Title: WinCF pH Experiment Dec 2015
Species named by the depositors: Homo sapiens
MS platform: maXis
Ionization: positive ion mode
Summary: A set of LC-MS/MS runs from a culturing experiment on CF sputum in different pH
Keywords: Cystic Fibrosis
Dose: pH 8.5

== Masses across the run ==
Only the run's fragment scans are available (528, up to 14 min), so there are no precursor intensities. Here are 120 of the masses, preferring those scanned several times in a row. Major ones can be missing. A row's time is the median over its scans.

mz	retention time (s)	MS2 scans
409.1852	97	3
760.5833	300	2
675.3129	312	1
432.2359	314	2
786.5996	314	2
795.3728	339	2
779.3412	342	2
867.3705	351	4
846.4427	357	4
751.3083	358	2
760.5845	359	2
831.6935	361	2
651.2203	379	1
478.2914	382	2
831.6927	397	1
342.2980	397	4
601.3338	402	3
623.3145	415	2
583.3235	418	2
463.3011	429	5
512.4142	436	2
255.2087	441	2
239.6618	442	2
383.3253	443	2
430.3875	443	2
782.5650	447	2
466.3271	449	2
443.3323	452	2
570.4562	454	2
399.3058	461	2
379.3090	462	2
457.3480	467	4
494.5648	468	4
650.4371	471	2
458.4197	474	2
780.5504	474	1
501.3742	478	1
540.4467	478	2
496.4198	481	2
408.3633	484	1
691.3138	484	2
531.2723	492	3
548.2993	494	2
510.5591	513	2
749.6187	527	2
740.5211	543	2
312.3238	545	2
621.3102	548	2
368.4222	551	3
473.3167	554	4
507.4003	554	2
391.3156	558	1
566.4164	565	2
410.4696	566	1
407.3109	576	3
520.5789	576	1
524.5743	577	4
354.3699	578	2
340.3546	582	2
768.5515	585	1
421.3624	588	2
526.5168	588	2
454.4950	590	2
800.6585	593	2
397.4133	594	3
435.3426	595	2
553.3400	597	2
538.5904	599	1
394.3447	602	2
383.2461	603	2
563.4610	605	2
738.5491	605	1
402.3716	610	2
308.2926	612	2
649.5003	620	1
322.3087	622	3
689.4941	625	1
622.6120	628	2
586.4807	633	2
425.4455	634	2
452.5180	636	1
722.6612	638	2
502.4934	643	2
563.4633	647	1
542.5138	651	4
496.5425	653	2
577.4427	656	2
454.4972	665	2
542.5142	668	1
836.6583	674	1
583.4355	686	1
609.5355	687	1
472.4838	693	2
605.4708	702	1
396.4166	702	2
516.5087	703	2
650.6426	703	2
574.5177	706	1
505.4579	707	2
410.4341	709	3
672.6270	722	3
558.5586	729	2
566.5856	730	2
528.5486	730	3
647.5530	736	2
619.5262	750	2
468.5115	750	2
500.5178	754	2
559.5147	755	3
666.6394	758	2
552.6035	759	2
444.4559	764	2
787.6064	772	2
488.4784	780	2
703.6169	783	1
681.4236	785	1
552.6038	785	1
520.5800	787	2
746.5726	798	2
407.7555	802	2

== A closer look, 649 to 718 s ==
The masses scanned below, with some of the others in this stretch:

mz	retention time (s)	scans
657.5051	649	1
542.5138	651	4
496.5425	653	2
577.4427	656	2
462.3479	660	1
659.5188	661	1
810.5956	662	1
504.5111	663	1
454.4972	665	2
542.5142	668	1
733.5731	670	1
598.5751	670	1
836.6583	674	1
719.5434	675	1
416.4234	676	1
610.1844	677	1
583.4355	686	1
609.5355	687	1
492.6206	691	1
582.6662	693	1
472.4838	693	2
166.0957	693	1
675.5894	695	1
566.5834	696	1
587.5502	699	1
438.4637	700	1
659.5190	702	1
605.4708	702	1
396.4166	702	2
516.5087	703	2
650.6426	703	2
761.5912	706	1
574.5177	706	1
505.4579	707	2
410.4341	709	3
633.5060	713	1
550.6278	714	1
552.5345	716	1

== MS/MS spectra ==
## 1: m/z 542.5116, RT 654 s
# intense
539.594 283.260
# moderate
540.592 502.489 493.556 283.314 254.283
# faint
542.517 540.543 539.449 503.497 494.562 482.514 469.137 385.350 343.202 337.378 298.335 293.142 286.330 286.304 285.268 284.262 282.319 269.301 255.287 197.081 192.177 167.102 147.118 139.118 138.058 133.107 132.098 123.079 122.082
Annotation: Ion formula probably C33H68NO4+. Estimated probability 0.72.
Chance of each structure for C33H64O4 [M+NH4]+:
  4-pentadecanoyloxyoctadecanoic acid, CCCCCCCCCCCCCCC(=O)OC(CCCCCCCCCCCCCC)CCC(=O)O, p=0.13
  3-pentadecanoyloxyoctadecanoic acid, CCCCCCCCCCCCCCCC(CC(=O)O)OC(=O)CCCCCCCCCCCCCC, p=0.06
  15-pentadecanoyloxyoctadecanoic acid, CCCCCCCCCCCCCCC(=O)OC(CCC)CCCCCCCCCCCCCC(=O)O, p=0.03
  not listed, p=0.78
Annotated peaks:
  123.079 C8H11O+
  254.283 C17H36N+
  283.260 C18H35O2+
  542.517 C33H68NO4+ (precursor)

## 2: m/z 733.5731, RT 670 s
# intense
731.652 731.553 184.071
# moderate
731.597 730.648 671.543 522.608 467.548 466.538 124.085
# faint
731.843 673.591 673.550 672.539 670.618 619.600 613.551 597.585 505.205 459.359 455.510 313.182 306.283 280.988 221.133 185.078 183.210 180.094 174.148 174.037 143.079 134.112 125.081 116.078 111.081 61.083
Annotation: Fragments with one fitting formula: 125.081 C5H9N4+, 111.081 C7H11O+. No confident formula. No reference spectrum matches.

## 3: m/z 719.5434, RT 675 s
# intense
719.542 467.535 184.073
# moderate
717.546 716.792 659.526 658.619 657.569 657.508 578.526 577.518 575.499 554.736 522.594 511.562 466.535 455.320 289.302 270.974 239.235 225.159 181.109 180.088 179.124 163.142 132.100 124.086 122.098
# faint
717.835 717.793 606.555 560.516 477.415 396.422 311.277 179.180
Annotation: Mass differences fit C2H4O2 to 659.526, C2H8NO4P to 578.526. Fragments with one fitting formula: 163.142 C7H19N2O2+, 124.086 C6H10N3+. No confident formula. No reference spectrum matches.

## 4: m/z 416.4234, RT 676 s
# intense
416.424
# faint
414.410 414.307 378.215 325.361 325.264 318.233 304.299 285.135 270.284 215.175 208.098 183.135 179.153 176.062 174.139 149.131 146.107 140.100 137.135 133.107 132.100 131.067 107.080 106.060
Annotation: Ion formula probably C29H54N+.

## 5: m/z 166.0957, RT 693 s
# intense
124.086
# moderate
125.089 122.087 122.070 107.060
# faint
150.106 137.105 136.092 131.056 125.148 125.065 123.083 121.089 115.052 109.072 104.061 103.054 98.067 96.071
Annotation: Ion C8H12N3O+, likely [M+H]+ of C8H11N3O; structure open. A better scan would help confirm this. Estimated probability 0.80.
Chance of each structure for C8H11N3O [M+H]+:
  N-(4,6-dimethylpyrimidin-2-yl)acetamide, CC(=O)Nc1nc(C)cc(C)n1, p=0.15
  not listed, p=0.85
Annotated peaks:
  107.060 C6H7N2+ (C2H5NO lost)
  122.070 C6H8N3+ (C2H4O lost)
  124.086 C6H10N3+ (C2H2O lost)

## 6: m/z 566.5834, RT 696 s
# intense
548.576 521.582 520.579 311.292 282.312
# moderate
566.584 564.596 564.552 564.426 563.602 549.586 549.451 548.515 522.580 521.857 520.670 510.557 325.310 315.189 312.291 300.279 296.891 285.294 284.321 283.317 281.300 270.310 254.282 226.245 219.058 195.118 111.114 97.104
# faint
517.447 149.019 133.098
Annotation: Composition C37H76NO2+; not identified further. Much of the strong signal is not assigned to this ion.

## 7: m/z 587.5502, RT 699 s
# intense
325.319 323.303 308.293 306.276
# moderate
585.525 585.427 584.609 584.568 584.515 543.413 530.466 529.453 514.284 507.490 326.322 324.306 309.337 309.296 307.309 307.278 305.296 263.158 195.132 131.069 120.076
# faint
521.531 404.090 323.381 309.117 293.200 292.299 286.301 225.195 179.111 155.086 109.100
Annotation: Ion C38H71N2O2+, likely [M+H]+ of C38H70N2O2; structure open. Estimated probability 0.74. Class: Fatty Acyls.
Chance of each structure for C38H70N2O2 [M+H]+:
  CCCCCC=CCC=CCCCCCCCC(=O)NCCNC(=O)CCCCCCCC=CCCCCCCCC, p=0.38
  not listed, p=0.62
Annotated peaks:
  109.100 C8H13+
  225.195 C13H25N2O+
  292.299 C20H38N+
  305.296 C20H37N2+
  306.276 C20H36NO+
  307.309 C20H39N2+
  308.293 C20H38NO+
  323.303 C20H39N2O+
  325.319 C20H41N2O+

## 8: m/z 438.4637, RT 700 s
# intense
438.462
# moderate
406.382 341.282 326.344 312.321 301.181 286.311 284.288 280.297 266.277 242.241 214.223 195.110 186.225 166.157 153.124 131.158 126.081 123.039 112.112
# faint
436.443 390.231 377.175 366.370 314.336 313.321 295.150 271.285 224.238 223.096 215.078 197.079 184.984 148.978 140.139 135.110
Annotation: Ion formula probably C29H60NO+. A better scan would help confirm this.

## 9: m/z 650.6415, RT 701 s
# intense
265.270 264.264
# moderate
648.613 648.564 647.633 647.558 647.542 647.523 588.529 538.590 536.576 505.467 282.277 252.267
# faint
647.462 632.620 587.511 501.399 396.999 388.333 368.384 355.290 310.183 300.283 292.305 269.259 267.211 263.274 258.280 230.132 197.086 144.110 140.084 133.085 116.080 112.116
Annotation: Ion formula probably C42H84NO3+. Much of the strong signal is not assigned to this ion.

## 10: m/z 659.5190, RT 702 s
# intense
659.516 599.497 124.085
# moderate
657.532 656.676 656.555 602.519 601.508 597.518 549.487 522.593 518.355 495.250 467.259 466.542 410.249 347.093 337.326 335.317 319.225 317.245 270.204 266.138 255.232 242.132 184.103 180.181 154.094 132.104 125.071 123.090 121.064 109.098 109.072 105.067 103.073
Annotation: Ion formula probably C39H72NaO6+.

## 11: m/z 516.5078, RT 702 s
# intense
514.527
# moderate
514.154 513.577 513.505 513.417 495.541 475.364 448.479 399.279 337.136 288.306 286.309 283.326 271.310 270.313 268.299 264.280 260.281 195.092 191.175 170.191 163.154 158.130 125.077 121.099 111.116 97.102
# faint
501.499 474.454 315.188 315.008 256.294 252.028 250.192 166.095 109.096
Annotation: Fragments with one fitting formula: 163.154 C6H19N4O+, 111.116 C8H15+, 97.102 C7H13+. No confident formula. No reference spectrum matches.

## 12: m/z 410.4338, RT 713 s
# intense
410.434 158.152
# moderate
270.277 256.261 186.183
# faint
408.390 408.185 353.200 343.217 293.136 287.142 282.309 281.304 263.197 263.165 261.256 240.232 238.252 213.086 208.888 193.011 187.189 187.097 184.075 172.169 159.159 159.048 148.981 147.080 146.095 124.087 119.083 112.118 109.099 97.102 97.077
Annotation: Ion formula probably C27H56NO+. A better scan would help confirm this. Much of the strong signal is not assigned to this ion.

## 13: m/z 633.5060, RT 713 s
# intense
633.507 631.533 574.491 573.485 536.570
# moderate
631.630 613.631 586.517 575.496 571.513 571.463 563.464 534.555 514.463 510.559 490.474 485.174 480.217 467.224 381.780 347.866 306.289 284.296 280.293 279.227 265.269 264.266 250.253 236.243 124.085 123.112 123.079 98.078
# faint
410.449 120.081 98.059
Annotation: Mass differences fit C2H4O2 to 573.485. Fragments with one fitting formula: 120.081 C8H10N+. Often a marker: 120.081 (phenylalanine immonium); isomers are possible. No confident formula. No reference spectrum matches.

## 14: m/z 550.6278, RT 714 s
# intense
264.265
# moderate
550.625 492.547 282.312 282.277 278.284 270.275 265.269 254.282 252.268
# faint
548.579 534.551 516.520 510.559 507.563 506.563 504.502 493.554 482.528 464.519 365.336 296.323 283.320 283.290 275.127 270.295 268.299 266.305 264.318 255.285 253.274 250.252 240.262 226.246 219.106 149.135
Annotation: Ion formula probably C38H80N+. A better scan would help confirm this. Much of the strong signal is not assigned to this ion.

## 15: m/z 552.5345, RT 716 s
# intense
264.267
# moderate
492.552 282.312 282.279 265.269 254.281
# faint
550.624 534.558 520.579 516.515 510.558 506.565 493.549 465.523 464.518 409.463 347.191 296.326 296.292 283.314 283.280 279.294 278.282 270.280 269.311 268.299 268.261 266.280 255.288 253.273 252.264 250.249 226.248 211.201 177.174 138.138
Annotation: The fragments point to ceramide: Cer 18:1;O2/17:0, C35H69NO3, [M+H]+.
Annotated peaks:
  264.267 C18H34N+
  268.299 C18H38N+
  278.282 C19H36N+
  282.279 C18H36NO+
  296.292 C19H38NO+

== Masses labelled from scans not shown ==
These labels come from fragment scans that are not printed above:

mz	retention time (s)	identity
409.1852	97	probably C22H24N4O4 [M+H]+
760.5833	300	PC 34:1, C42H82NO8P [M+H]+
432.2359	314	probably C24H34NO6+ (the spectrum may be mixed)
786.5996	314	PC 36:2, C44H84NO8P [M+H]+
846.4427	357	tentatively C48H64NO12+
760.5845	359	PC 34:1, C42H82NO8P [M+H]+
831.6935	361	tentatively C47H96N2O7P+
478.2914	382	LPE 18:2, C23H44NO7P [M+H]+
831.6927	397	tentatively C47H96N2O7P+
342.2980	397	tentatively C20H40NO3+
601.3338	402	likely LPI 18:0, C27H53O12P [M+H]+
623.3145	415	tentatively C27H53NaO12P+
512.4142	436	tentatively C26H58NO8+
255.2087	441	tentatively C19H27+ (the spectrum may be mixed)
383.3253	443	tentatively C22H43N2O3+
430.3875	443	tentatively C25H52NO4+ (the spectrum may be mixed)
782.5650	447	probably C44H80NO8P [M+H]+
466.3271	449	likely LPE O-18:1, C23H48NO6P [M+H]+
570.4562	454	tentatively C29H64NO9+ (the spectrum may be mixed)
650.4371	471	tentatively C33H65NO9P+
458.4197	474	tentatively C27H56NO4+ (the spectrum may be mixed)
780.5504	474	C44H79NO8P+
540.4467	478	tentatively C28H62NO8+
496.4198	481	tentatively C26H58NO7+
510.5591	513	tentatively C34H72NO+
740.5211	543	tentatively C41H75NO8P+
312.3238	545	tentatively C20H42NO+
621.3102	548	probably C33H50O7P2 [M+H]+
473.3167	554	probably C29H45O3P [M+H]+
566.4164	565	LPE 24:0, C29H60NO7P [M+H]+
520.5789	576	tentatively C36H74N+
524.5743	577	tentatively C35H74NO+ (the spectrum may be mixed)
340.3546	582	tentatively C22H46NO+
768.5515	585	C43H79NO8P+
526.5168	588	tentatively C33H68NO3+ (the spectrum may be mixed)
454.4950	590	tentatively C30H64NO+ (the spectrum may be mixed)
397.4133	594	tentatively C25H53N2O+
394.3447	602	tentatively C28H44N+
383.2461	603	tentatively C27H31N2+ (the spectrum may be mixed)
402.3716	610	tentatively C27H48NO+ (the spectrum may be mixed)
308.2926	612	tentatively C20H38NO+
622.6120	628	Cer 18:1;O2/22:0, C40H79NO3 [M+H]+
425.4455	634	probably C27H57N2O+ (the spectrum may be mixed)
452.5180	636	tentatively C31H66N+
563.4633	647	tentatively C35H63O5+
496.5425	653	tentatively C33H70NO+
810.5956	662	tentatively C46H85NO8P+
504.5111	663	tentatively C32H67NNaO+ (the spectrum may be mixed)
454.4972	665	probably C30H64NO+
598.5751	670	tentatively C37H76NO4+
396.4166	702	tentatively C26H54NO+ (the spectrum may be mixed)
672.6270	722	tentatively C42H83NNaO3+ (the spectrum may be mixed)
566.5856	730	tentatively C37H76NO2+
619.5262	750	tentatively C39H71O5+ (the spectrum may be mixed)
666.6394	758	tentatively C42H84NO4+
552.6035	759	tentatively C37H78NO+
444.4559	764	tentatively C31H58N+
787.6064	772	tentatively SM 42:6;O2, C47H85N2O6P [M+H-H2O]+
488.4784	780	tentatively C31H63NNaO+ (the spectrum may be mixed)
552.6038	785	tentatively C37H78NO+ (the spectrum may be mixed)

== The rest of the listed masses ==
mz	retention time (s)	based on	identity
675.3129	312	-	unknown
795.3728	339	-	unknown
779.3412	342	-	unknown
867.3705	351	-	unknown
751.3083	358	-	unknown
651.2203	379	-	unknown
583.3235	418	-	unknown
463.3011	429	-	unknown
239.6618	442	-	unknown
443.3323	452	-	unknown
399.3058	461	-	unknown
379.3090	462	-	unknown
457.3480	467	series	probably a PEG-type polymer or detergent, in a series 44.026 Da apart in neutral mass
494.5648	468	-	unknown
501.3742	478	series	probably a PEG-type polymer or detergent, in a series 44.026 Da apart in neutral mass
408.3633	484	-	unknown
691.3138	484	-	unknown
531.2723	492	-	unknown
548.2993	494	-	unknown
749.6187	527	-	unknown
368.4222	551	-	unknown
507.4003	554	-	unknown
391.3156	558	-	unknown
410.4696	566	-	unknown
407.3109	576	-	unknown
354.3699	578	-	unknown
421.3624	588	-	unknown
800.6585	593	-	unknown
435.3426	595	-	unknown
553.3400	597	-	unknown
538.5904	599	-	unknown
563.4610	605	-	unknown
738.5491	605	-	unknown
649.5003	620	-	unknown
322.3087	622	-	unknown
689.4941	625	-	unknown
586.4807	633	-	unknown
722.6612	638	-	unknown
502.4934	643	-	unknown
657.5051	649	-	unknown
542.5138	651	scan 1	tentatively C33H68NO4+
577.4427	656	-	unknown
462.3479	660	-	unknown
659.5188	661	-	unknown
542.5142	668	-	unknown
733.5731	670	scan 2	unknown
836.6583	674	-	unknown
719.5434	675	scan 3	unknown
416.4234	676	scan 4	tentatively C29H54N+
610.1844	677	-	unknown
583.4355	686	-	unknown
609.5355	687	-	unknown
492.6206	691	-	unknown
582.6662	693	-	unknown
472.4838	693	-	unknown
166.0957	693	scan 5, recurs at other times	probably C8H11N3O [M+H]+ (perhaps background, or a peak's tail)
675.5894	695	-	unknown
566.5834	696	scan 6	probably C37H76NO2+ (the spectrum may be mixed)
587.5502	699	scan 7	probably C38H70N2O2 [M+H]+
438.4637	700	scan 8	tentatively C29H60NO+
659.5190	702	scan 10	tentatively C39H72NaO6+
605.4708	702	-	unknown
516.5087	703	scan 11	unknown
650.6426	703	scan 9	tentatively C42H84NO3+ (the spectrum may be mixed)
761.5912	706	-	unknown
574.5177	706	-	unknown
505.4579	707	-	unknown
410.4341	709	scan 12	tentatively C27H56NO+ (the spectrum may be mixed)
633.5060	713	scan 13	unknown
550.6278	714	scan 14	tentatively C38H80N+ (the spectrum may be mixed)
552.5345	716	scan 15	Cer 18:1;O2/17:0, C35H69NO3 [M+H]+
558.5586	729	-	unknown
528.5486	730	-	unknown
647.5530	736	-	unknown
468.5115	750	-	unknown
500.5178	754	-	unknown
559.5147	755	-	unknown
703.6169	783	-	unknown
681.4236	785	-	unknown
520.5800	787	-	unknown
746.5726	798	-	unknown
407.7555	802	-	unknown